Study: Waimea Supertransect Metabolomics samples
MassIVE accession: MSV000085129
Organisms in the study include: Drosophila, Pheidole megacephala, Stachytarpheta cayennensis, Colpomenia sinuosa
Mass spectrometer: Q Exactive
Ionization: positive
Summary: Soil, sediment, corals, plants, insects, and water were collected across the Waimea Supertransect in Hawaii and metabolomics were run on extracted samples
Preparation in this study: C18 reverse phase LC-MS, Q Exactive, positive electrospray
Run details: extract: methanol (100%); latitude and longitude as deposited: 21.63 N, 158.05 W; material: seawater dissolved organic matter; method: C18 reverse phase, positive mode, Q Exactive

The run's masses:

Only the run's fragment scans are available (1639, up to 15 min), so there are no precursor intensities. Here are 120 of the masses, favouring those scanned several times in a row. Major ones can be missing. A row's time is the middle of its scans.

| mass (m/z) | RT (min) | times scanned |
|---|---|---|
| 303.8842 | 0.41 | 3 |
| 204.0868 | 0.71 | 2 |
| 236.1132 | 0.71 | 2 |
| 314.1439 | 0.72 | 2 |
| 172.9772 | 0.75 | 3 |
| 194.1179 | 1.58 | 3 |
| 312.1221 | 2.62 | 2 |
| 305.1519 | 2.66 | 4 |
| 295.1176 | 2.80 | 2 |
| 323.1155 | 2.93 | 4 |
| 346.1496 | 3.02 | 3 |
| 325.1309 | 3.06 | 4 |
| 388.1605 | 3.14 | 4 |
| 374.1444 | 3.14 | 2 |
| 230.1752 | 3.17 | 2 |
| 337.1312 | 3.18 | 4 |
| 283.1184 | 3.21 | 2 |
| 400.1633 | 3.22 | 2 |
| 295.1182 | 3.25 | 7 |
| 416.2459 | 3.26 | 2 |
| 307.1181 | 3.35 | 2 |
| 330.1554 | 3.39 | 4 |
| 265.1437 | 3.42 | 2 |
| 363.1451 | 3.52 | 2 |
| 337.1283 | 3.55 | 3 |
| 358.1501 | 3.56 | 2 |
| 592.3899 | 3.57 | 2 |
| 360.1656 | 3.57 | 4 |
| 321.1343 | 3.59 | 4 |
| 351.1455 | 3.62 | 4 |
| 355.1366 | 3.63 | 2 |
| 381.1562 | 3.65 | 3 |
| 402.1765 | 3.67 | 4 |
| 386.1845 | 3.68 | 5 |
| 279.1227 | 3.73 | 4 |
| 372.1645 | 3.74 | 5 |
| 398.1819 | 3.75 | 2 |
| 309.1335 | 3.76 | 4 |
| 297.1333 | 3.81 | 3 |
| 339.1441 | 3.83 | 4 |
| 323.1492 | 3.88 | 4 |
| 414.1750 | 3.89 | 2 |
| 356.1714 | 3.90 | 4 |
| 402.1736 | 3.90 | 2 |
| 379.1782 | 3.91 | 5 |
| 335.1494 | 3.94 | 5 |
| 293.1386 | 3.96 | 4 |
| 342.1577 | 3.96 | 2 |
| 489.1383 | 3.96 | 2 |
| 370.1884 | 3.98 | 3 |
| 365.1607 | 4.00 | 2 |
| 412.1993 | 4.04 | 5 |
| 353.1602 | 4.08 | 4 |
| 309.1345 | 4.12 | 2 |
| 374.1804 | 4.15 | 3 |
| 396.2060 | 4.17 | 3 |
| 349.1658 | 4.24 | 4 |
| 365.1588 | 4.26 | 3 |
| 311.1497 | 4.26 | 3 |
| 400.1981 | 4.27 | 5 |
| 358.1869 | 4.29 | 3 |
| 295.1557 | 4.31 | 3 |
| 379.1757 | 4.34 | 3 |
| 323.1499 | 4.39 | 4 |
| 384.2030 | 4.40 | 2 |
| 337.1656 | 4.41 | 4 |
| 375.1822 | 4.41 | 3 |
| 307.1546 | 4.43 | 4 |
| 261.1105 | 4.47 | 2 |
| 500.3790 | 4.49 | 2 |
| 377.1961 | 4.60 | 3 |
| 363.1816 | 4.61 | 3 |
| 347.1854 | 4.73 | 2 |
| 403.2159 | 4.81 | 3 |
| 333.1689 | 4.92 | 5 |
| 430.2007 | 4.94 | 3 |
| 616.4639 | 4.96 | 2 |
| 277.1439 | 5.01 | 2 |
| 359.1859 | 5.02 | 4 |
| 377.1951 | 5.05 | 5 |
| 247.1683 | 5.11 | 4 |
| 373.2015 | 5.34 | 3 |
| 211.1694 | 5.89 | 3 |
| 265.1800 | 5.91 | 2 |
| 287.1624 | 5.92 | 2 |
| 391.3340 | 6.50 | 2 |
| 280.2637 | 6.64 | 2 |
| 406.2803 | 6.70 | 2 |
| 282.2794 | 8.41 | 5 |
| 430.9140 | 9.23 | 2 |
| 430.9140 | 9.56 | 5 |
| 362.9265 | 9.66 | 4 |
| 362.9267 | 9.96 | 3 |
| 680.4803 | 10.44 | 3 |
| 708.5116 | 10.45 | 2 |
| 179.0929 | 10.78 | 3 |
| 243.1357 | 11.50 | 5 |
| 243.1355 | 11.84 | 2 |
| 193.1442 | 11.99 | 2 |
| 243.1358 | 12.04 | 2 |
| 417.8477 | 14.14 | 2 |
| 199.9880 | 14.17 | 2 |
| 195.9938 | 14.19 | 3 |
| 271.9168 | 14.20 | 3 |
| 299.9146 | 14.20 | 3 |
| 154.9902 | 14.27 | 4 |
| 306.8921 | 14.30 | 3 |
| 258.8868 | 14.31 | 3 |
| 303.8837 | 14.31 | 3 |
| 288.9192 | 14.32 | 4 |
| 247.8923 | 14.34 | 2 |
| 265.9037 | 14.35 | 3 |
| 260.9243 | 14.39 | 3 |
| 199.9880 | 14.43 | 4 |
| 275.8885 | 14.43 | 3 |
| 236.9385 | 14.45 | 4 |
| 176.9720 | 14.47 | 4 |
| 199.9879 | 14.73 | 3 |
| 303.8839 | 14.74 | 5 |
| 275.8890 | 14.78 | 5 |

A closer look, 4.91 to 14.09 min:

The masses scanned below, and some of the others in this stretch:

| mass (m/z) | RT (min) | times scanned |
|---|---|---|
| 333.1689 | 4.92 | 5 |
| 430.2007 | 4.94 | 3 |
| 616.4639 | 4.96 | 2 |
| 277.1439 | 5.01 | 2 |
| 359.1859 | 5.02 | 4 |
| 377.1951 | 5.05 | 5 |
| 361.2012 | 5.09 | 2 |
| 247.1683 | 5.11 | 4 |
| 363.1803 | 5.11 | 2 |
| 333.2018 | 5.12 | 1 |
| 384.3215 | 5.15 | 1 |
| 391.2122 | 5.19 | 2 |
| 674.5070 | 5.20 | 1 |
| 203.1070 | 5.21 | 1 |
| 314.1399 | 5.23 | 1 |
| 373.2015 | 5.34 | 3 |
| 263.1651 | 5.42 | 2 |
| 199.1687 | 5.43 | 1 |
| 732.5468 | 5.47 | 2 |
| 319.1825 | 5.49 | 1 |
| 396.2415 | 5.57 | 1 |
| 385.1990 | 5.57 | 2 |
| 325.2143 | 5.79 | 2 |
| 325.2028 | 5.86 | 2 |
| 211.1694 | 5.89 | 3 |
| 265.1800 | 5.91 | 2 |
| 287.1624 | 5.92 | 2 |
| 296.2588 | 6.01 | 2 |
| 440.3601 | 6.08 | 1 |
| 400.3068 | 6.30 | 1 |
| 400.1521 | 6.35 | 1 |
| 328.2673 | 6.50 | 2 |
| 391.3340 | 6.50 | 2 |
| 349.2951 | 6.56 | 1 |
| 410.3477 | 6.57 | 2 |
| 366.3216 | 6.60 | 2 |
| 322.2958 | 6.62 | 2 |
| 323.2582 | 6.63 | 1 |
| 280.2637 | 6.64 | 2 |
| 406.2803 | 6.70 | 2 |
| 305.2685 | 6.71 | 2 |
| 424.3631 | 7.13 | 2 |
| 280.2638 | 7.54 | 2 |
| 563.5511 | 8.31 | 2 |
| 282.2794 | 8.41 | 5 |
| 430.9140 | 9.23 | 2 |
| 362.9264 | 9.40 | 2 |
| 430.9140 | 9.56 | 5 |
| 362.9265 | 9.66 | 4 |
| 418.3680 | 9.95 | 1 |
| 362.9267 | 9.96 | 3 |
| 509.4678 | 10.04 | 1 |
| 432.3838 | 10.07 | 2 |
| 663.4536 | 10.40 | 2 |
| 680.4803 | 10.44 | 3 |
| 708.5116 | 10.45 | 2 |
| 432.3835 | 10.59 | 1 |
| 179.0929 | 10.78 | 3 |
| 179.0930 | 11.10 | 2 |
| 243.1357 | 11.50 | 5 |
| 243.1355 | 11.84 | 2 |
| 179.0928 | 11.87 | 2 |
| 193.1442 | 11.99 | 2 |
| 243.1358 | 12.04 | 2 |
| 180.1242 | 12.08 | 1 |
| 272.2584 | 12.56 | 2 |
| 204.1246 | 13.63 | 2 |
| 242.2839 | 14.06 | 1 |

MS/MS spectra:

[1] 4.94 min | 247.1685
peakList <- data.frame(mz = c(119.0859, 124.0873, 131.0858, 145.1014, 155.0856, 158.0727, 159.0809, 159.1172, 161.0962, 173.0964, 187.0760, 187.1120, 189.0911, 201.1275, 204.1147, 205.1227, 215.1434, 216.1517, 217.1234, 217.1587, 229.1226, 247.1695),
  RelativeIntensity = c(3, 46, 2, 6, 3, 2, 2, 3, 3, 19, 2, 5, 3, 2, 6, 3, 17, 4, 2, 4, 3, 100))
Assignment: Composition C16H23O2+; not identified further. Estimated probability 0.99.
Peaks:
  247.1695 C16H23O2+ (precursor)
  217.1587 C15H21O+ (loss of CH2O)
  217.1234 C14H17O2+ (loss of C2H6)
  215.1434 C15H19O+ (loss of CH4O)
  205.1227 C13H17O2+ (loss of C3H6)
  204.1147 C13H16O2+•
  201.1275 C14H17O+ (loss of C2H6O)
  189.0911 C12H13O2+ (loss of C4H10)
  187.1120 C13H15O+ (loss of C3H8O)
  173.0964 C12H13O+ (loss of C4H10O)
  161.0962 C11H13O+ (loss of C5H10O)
  159.1172 C12H15+ (loss of C4H8O2)
  145.1014 C11H13+
  131.0858 C10H11+
  119.0859 C9H11+

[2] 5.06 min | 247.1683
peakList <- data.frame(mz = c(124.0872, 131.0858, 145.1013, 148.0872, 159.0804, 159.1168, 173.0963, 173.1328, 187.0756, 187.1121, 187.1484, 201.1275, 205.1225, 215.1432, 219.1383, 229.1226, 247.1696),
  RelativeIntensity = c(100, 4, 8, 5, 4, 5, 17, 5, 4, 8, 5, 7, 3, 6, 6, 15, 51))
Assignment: Composition C16H23O2+; not identified further.

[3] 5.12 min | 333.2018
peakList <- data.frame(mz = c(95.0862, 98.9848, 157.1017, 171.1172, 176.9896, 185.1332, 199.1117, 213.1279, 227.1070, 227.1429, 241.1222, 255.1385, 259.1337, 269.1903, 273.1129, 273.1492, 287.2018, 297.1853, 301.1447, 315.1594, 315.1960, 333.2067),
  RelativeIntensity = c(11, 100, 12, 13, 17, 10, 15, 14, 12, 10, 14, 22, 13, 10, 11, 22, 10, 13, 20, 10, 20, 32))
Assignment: Probably not a sample metabolite as such: calcium adduct ion, CaC15H35NO2S+. Estimated probability 0.52.

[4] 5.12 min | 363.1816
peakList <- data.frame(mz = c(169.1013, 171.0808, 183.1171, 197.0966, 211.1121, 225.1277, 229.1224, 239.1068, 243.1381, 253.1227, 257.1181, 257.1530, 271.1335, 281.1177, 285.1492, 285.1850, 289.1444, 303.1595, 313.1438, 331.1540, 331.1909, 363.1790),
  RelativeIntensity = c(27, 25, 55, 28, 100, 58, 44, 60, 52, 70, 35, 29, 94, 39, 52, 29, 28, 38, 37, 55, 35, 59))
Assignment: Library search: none. Candidate ion formulas, none certain: C20H27O6+, score 0.79. The first would be C20H26O6 as [M+H]+. Assuming C20H27O6+: assigned product ions: 331.1540 C19H23O5+, 313.1438 C19H21O4+, 303.1595 C18H23O4+, 289.1444 C17H21O4+, 285.1850 C19H25O2+, 285.1492 C18H21O3+, 281.1177 C18H17O3+, 271.1335 C17H19O3+, 257.1181 C16H17O3+, 253.1227 C17H17O2+, 243.1381 C16H19O2+, 229.1224 C15H17O2+, 225.1277 C16H17O+, 211.1121 C15H15O+, 197.0966 C14H13O+, 183.1171 C14H15+, 171.0808 C12H11O+, 169.1013 C13H13+.

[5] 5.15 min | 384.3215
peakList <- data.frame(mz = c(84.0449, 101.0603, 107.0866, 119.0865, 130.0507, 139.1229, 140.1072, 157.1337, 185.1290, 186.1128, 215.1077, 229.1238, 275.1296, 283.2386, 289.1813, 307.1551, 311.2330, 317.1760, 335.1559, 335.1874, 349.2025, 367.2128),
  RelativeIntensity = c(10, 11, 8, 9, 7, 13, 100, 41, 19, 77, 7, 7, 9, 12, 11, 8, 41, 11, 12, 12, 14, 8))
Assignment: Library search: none. Candidate ion formulas, none certain: C21H42N3O3+, score 0.27. By mass alone: 139.1229 C8H15N2+, 130.0507 C5H8NO3+, 119.0865 C9H11+, 107.0866 C8H11+, 101.0603 C5H9O2+, 84.0449 C4H6NO+.

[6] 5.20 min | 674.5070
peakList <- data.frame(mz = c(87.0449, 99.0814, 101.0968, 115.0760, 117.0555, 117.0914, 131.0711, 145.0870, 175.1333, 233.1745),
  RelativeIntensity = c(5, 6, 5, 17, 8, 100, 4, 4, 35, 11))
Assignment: Tentatively PPG (11), CC(O)COC(C)COC(C)COC(C)COC(C)COC(C)COC(C)COC(C)COC(C)COC(C)COC(C)CO (C33H68O12, [M+NH4]+). Estimated probability 0.70.
Peaks:
  175.1333 C9H19O3+
  131.0711 C6H11O3+
  117.0914 C6H13O2+
  117.0555 C5H9O3+
  115.0760 C6H11O2+
  101.0968 C6H13O+
  99.0814 C6H11O+
  87.0449 C4H7O2+
Possible structures for C33H68O12 [M+NH4]+ (probability):
  PPG (11), CC(O)COC(C)COC(C)COC(C)COC(C)COC(C)COC(C)COC(C)COC(C)COC(C)COC(C)CO, p=70%
  none of these, p=30%

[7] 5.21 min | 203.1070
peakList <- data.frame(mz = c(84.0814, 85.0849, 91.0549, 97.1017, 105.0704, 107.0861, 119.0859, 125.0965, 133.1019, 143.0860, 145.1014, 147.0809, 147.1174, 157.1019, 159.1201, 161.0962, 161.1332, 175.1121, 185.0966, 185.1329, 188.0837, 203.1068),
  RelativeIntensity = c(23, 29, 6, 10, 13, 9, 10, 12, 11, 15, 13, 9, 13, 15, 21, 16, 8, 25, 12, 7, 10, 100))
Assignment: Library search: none. No confident formula. Precursor loses CO to 175.1121, C2H2O to 161.0962, CH2O2 to 157.1019, C2H4O2 to 143.0860. By mass alone: 157.1019 C12H13+, 147.1174 C11H15+, 145.1014 C11H13+, 143.0860 C11H11+, 133.1019 C10H13+, 125.0965 C8H13O+, 119.0859 C9H11+, 107.0861 C8H11+, 105.0704 C8H9+, 97.1017 C7H13+, 91.0549 C7H7+, 84.0814 C5H10N+. Possible markers: 91.0549 (benzyl or tropylium), 84.0814 (lysine or pipecolate immonium).

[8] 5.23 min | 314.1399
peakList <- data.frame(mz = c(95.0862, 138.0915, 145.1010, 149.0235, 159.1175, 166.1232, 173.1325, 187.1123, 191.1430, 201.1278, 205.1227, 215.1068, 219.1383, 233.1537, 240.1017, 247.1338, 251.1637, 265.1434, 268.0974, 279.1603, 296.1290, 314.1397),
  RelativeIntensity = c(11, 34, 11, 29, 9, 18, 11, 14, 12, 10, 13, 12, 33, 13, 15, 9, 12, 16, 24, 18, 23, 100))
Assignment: [M+H]+ of C18H19NO4; probably 2-[4-(Diethylamino)-2-hydroxybenzoyl]benzoic acid, CCN(CC)c1ccc(C(=O)c2ccccc2C(=O)O)c(O)c1 or a near isomer. Estimated probability 0.86. Class: Benzene and substituted derivatives.
Peaks:
  314.1397 C18H20NO4+ (precursor)
  296.1290 C18H18NO3+ (loss of H2O)
  268.0974 C16H14NO3+ (loss of C2H6O)
  247.1338 C15H19O3+ (loss of C3HNO)
  240.1017 C15H14NO2+ (loss of C3H6O2)
  215.1068 C14H15O2+ (loss of C4H5NO2)
  205.1227 C13H17O2+
  201.1278 C14H17O+
  187.1123 C13H15O+
  173.1325 C13H17+
  166.1232 C10H16NO+
  159.1175 C12H15+
  149.0235 C8H5O3+
  145.1010 C11H13+
  138.0915 C8H12NO+
  95.0862 C7H11+
Possible structures for C18H19NO4 [M+H]+ (probability):
  2-[4-(Diethylamino)-2-hydroxybenzoyl]benzoic acid, CCN(CC)c1ccc(C(=O)c2ccccc2C(=O)O)c(O)c1, p=42%
  none of these, p=58%

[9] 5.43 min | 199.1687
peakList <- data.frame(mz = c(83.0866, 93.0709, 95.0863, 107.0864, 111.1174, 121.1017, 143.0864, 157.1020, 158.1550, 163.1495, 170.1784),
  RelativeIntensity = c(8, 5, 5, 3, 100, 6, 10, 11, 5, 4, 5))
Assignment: Likely formula C12H22O2 ([M+H]+, ion C12H23O2+). Estimated probability 0.75.
Peaks:
  163.1495 C12H19+ (loss of 2 H2O)
  121.1017 C9H13+
  111.1174 C8H15+ (loss of C4H8O2)
  95.0863 C7H11+
  93.0709 C7H9+
  83.0866 C6H11+

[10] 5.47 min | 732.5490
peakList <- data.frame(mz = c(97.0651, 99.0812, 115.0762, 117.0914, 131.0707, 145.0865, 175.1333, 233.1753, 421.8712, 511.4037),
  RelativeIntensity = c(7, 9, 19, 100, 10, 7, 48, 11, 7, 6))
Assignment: [M+NH4]+ of C36H74O13, probably PPG (12), CC(O)COC(C)COC(C)COC(C)COC(C)COC(C)COC(C)COC(C)COC(C)COC(C)COC(C)COC(C)CO. Estimated probability 0.77. Class: Organooxygen compounds.
Peaks:
  233.1753 C12H25O4+
  175.1333 C9H19O3+
  145.0865 C7H13O3+
  131.0707 C6H11O3+
  117.0914 C6H13O2+
  115.0762 C6H11O2+
  99.0812 C6H11O+
  97.0651 C6H9O+
Possible structures for C36H74O13 [M+NH4]+ (probability):
  PPG (12), CC(O)COC(C)COC(C)COC(C)COC(C)COC(C)COC(C)COC(C)COC(C)COC(C)COC(C)COC(C)CO, p=77%
  none of these, p=23%

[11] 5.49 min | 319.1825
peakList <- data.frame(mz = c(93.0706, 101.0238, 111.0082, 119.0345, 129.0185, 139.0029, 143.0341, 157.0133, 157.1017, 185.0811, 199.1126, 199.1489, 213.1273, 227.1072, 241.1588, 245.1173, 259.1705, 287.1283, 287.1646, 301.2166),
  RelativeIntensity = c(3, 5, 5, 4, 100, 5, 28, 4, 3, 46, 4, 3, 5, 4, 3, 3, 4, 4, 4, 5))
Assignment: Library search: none. No confident formula. By mass alone: 111.0082 C5H3O3+, 101.0238 C4H5O3+.

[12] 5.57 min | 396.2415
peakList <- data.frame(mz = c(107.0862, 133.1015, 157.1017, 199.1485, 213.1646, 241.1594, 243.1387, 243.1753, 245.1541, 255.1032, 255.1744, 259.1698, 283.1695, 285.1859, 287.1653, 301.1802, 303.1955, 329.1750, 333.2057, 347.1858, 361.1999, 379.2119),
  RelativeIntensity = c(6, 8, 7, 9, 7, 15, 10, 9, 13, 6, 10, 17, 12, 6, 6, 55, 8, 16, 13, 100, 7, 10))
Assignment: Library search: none. No confident formula. By mass alone: 157.1017 C12H13+, 133.1015 C10H13+, 107.0862 C8H11+.

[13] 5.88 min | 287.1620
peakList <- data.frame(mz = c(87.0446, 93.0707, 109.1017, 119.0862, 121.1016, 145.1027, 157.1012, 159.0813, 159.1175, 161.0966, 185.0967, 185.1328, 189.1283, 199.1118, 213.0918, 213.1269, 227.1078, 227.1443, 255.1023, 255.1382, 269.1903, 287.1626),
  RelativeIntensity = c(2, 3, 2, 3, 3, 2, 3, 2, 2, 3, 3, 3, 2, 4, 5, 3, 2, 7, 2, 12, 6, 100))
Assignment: Best ion formula, uncertain: C16H24NaO3+. This scan alone may not settle the call. Estimated probability 0.78.
Peaks:
  287.1626 C16H24NaO3+ (precursor)
  227.1443 C16H19O+
  213.1269 C13H18NaO+ (loss of C3H6O2)
  199.1118 C14H15O+
  189.1283 C13H17O+ (loss of C3H7NaO2)
  185.1328 C14H17+
  185.0967 C13H13O+
  161.0966 C11H13O+
  159.1175 C12H15+
  159.0813 C11H11O+
  157.1012 C12H13+
  145.1027 C11H13+
  121.1016 C9H13+
  119.0862 C9H11+
  109.1017 C8H13+
  93.0707 C7H9+
  87.0446 C4H7O2+

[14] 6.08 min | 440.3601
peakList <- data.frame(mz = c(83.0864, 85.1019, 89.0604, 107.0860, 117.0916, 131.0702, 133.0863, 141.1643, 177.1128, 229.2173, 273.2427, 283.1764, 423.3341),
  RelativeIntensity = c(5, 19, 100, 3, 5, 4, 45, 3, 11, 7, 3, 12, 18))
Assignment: [M+NH4]+ of C22H46O7; a weak lead is CCCCCCCCCCOCCOCCOCCOCCOCCOCCO or something close to it. Estimated probability 0.51. Class: Organooxygen compounds.
Peaks:
  423.3341 C22H47O7+ (loss of NH3)
  283.1764 C12H27O7+
  229.2173 C14H29O2+
  177.1128 C8H17O4+
  133.0863 C6H13O3+
  131.0702 C6H11O3+
  117.0916 C6H13O2+
  89.0604 C4H9O2+
  85.1019 C6H13+
  83.0864 C6H11+
Possible structures for C22H46O7 [M+NH4]+ (probability):
  CCCCCCCCCCOCCOCCOCCOCCOCCOCCO, p=45%
  CC(C)CCCCCCCOCCOCCOCCOCCOCCOCCO, p=6%
  none of these, p=49%

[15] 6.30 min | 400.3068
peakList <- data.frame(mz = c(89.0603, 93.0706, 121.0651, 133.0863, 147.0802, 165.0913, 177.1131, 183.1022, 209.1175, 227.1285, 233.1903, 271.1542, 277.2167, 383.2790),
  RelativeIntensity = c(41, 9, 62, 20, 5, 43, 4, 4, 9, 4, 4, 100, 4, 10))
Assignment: [M+NH4]+ of C22H38O5, probably Triton X-45(n=4), CC(C)(C)CC(C)(C)c1ccc(OCCOCCOCCOCCO)cc1. Estimated probability 0.79. Class: Benzene and substituted derivatives.
Peaks:
  383.2790 C22H39O5+ (loss of NH3)
  271.1542 C14H23O5+ (piece *c1ccc(OCCOCCOCCOCCO)cc1)
  209.1175 C12H17O3+
  165.0913 C10H13O2+
  147.0802 C10H11O+
  121.0651 C8H9O+
  93.0706 C7H9+
Possible structures for C22H38O5 [M+NH4]+ (probability):
  Triton X-45(n=4), CC(C)(C)CC(C)(C)c1ccc(OCCOCCOCCOCCO)cc1, p=79%
  none of these, p=21%

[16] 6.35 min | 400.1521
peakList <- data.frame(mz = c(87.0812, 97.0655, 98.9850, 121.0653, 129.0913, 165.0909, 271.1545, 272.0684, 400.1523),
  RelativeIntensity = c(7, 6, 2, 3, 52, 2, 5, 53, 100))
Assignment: Best ion formula, uncertain: C23H23NNaO4+. Estimated probability 0.51.
Peaks:
  400.1523 C23H23NNaO4+ (precursor)
  272.0684 C16H11NNaO2+
  165.0909 C10H13O2+
  129.0913 C7H13O2+
  121.0653 C8H9O+
  97.0655 C6H9O+
  87.0812 C5H11O+

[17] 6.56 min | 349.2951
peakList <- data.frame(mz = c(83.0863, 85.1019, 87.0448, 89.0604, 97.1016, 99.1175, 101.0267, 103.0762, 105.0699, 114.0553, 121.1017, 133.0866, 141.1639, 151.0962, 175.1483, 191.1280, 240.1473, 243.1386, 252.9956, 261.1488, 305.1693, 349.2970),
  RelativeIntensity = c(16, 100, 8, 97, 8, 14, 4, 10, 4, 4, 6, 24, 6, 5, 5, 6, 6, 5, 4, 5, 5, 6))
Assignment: Likely formula C19H40O5 ([M+H]+, ion C19H41O5+). Estimated probability 0.97. Class: Organooxygen compounds.
Peaks:
  349.2970 C19H41O5+ (precursor)
  191.1280 C9H19O4+
  175.1483 C13H19+
  151.0962 C6H15O4+
  141.1639 C10H21+
  121.1017 C9H13+
  105.0699 C8H9+
  103.0762 C5H11O2+
  99.1175 C7H15+
  97.1016 C7H13+
  87.0448 C4H7O2+
  85.1019 C6H13+
  83.0863 C6H11+
Possible structures for C19H40O5 [M+H]+ (probability):
  CCCCCCCCCCOCCOCCOCCOCC(C)O (in silico), p=8%
  CCCCCCCCCCOCC(C)OCCOCCOCCO (in silico), p=3%
  CCCCCCCCCCOCCOCCOCCOCCCO (in silico), p=3%
  none of these, p=86%

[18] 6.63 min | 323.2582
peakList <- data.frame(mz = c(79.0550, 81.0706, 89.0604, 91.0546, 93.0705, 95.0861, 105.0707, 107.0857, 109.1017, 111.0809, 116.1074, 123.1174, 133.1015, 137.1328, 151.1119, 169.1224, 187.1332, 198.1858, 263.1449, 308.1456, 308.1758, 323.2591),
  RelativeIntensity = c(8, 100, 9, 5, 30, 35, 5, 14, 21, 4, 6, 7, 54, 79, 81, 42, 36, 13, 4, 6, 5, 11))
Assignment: Likely formula C20H34O3 ([M+H]+, ion C20H35O3+). Estimated probability 0.76.
Peaks:
  323.2591 C20H35O3+ (precursor)
  187.1332 C10H19O3+
  169.1224 C10H17O2+
  151.1119 C10H15O+
  137.1328 C10H17+
  133.1015 C10H13+
  123.1174 C9H15+
  109.1017 C8H13+
  107.0857 C8H11+
  105.0707 C8H9+
  95.0861 C7H11+
  93.0705 C7H9+
  91.0546 C7H7+
  81.0706 C6H9+
  79.0550 C6H7+

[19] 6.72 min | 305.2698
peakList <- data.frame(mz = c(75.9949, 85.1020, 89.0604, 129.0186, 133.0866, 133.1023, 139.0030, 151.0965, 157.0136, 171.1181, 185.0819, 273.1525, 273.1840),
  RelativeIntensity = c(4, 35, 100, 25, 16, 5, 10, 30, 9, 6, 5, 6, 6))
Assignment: [M+H]+ of C17H36O4; a weak lead is 2-[2-(2-undecoxyethoxy)ethoxy]ethanol, CCCCCCCCCCCOCCOCCOCCO or something close to it. Estimated probability 0.59.
Peaks:
  151.0965 C6H15O4+
  133.1023 C10H13+
  85.1020 C6H13+

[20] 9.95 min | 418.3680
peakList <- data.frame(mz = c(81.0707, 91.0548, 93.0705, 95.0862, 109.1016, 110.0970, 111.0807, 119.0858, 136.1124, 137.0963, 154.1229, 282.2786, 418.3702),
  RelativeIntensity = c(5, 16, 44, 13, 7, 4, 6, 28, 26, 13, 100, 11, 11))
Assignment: Best ion formula, uncertain: C27H48NO2+. Estimated probability 0.60.
Peaks:
  418.3702 C27H48NO2+ (precursor)
  154.1229 C9H16NO+
  137.0963 C9H13O+
  136.1124 C9H14N+
  119.0858 C9H11+
  111.0807 C7H11O+
  110.0970 C7H12N+
  109.1016 C8H13+
  95.0862 C7H11+
  93.0705 C7H9+
  91.0548 C7H7+
  81.0707 C6H9+

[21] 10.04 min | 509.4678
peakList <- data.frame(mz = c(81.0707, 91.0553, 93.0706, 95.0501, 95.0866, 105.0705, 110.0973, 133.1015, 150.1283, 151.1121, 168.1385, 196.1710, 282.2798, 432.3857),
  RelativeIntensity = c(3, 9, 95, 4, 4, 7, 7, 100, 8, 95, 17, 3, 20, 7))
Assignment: Best ion formula, uncertain: C31H61N2O3+. This ion alone may not settle the call. Estimated probability 0.84.
Peaks:
  432.3857 C28H50NO2+
  282.2798 C18H36NO+
  168.1385 C10H18NO+
  151.1121 C10H15O+
  150.1283 C10H16N+
  133.1015 C10H13+
  110.0973 C7H12N+
  105.0705 C8H9+
  95.0501 C6H7O+
  93.0706 C7H9+
  91.0553 C7H7+

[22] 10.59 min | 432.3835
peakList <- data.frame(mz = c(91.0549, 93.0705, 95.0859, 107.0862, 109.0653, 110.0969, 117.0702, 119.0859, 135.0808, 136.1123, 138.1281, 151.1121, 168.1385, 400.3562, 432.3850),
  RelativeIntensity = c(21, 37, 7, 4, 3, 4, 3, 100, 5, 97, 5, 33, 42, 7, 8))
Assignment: Likely formula C28H49NO2 ([M+H]+, ion C28H50NO2+). Estimated probability 0.73.
Peaks:
  432.3850 C28H50NO2+ (precursor)
  168.1385 C10H18NO+
  151.1121 C10H15O+
  138.1281 C9H16N+
  136.1123 C9H14N+
  135.0808 C9H11O+
  119.0859 C9H11+
  95.0859 C7H11+
  93.0705 C7H9+
  91.0549 C7H7+

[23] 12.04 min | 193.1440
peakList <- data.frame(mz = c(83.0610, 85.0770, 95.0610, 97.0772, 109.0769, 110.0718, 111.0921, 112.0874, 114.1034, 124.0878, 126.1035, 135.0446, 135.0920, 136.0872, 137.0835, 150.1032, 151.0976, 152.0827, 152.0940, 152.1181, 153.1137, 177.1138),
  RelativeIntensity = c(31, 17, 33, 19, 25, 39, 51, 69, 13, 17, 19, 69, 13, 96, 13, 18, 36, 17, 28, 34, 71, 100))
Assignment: Best ion formula, uncertain: C10H17N4+. Estimated probability 0.81.
Peaks:
  153.1137 C7H13N4+ (loss of C3H4)
  152.1181 C8H14N3+ (loss of C2H3N)
  151.0976 C7H11N4+ (loss of C3H6)
  150.1032 C8H12N3+ (loss of C2H5N)
  137.0835 C6H9N4+ (loss of C4H8)
  136.0872 C7H10N3+ (loss of C3H7N)
  135.0920 C8H11N2+ (loss of C2H6N2)
  126.1035 C6H12N3+ (loss of C4H5N)
  124.0878 C6H10N3+ (loss of C4H7N)
  114.1034 C5H12N3+ (loss of C5H5N)
  112.0874 C5H10N3+ (loss of C5H7N)
  111.0921 C6H11N2+ (loss of C4H6N2)
  110.0718 C5H8N3+ (loss of C5H9N)
  109.0769 C6H9N2+ (loss of C4H8N2)
  97.0772 C5H9N2+ (loss of C5H8N2)
  95.0610 C5H7N2+ (loss of C5H10N2)
  85.0770 C4H9N2+
  83.0610 C4H7N2+

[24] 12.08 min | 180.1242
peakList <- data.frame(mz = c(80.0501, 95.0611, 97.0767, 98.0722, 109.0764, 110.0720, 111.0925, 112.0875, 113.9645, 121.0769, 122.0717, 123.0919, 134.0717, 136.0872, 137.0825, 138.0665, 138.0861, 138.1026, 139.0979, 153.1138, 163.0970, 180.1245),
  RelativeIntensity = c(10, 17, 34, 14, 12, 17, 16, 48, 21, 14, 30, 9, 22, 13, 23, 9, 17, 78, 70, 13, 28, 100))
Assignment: Best ion formula, uncertain: C8H14N5+. Estimated probability 0.57.
Peaks:
  180.1245 C8H14N5+ (precursor)
  153.1138 C7H13N4+ (loss of HCN)
  139.0979 C6H11N4+ (loss of C2H3N)
  138.1026 C7H12N3+ (loss of CH2N2)
  137.0825 C6H9N4+ (loss of C2H5N)
  136.0872 C7H10N3+ (loss of CH4N2)
  134.0717 C7H8N3+ (loss of CH6N2)
  123.0919 C7H11N2+ (loss of CH3N3)
  122.0717 C6H8N3+ (loss of C2H6N2)
  121.0769 C7H9N2+ (loss of CH5N3)
  112.0875 C5H10N3+ (loss of C3H4N2)
  111.0925 C6H11N2+ (loss of C2H3N3)
  110.0720 C5H8N3+ (loss of C3H6N2)
  109.0764 C6H9N2+ (loss of C2H5N3)
  98.0722 C4H8N3+ (loss of C4H6N2)
  97.0767 C5H9N2+ (loss of C3H5N3)
  95.0611 C5H7N2+ (loss of C3H7N3)
  80.0501 C5H6N+

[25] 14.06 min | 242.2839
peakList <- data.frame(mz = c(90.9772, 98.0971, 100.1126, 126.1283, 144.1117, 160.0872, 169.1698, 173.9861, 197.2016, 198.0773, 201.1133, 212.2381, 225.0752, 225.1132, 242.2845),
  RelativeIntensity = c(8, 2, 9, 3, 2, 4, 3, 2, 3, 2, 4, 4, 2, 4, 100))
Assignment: Best ion formula, uncertain: C16H36N+. This scan alone may not settle the call.

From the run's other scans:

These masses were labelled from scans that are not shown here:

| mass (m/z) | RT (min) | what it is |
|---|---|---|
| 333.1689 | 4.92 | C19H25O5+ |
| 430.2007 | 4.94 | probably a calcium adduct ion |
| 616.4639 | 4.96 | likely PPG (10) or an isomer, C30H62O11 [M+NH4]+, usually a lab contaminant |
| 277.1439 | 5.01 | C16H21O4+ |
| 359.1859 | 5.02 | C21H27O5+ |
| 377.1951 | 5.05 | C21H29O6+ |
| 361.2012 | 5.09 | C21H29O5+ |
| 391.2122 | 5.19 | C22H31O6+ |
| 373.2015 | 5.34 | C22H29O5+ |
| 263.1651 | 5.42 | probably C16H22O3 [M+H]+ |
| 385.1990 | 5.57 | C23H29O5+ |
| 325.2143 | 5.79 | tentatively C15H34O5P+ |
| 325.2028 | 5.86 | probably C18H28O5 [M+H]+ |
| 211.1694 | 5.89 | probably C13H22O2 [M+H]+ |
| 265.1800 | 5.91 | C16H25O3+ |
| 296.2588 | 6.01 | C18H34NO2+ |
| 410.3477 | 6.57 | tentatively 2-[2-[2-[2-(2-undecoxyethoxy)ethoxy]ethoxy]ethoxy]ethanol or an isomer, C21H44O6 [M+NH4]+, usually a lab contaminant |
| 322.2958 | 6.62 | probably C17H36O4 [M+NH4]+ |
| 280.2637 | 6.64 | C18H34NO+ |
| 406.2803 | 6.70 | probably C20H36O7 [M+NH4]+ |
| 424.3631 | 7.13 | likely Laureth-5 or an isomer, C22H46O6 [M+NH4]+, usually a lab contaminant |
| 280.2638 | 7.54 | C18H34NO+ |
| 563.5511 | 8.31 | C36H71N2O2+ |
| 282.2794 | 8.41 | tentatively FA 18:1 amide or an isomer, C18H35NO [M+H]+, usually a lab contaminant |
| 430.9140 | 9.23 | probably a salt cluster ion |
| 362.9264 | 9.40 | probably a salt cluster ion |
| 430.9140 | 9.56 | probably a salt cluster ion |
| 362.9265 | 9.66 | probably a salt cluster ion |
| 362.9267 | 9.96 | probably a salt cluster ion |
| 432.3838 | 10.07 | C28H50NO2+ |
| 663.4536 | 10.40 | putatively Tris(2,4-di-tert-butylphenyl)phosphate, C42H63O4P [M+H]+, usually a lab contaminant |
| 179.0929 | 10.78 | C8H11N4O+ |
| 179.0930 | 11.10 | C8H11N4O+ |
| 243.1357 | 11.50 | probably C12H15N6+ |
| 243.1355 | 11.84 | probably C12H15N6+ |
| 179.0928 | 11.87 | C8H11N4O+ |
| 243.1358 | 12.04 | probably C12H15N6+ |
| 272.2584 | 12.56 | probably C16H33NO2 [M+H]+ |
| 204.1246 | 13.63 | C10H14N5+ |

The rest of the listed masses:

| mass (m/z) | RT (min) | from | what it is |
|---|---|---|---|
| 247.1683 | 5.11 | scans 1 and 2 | C16H23O2+ |
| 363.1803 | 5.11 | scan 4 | unknown |
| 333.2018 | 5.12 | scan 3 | probably a calcium adduct ion |
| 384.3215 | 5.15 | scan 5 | unknown |
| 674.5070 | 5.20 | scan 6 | tentatively PPG (11), C33H68O12 [M+NH4]+, usually a lab contaminant |
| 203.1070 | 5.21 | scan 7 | unknown |
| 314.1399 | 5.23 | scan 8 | likely 2-[4-(Diethylamino)-2-hydroxybenzoyl]benzoic acid or an isomer, C18H19NO4 [M+H]+, usually a lab contaminant |
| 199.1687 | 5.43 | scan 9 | probably C12H22O2 [M+H]+ |
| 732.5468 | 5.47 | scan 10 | likely PPG (12), C36H74O13 [M+NH4]+, usually a lab contaminant |
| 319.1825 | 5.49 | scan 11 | unknown |
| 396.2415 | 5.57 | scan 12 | unknown |
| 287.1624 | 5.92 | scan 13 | tentatively C16H24NaO3+ |
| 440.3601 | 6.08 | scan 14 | tentatively CCCCCCCCCCOCCOCCOCCOCCOCCOCCO or an isomer, C22H46O7 [M+NH4]+, usually a lab contaminant |
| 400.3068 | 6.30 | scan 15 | likely Triton X-45(n=4), C22H38O5 [M+NH4]+, usually a lab contaminant |
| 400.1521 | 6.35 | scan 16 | tentatively C23H23NNaO4+ |
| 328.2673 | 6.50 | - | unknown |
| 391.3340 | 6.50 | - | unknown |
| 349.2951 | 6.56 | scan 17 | probably C19H40O5 [M+H]+ |
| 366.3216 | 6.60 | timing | probably [M+NH4]+ of the molecule that gives 349.2951 (C19H40O5) |
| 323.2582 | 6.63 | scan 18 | probably C20H34O3 [M+H]+ |
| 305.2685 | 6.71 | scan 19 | tentatively 2-[2-(2-undecoxyethoxy)ethoxy]ethanol or an isomer, C17H36O4 [M+H]+, usually a lab contaminant |
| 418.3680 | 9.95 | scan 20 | tentatively C27H48NO2+ |
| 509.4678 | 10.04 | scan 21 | tentatively C31H61N2O3+ |
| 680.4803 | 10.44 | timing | probably [M+NH4]+ of the molecule that gives 663.4536 (putatively Tris(2,4-di-tert-butylphenyl)phosphate), usually a lab contaminant |
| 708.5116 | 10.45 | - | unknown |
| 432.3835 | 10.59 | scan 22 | probably C28H49NO2 [M+H]+ |
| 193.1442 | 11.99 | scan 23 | tentatively C10H17N4+ |
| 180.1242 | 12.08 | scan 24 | tentatively C8H14N5+ |
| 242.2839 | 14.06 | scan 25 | tentatively C16H36N+ |

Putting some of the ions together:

- At 6.56 min, 2 masses probably come from one molecule, C19H40O5: 349.2951 [M+H]+ and 366.3216 [M+NH4]+.
- At 10.40 min, 2 masses probably come from one molecule, putatively Tris(2,4-di-tert-butylphenyl)phosphate (C42H63O4P), usually a lab contaminant: 663.4536 [M+H]+ and 680.4803 [M+NH4]+.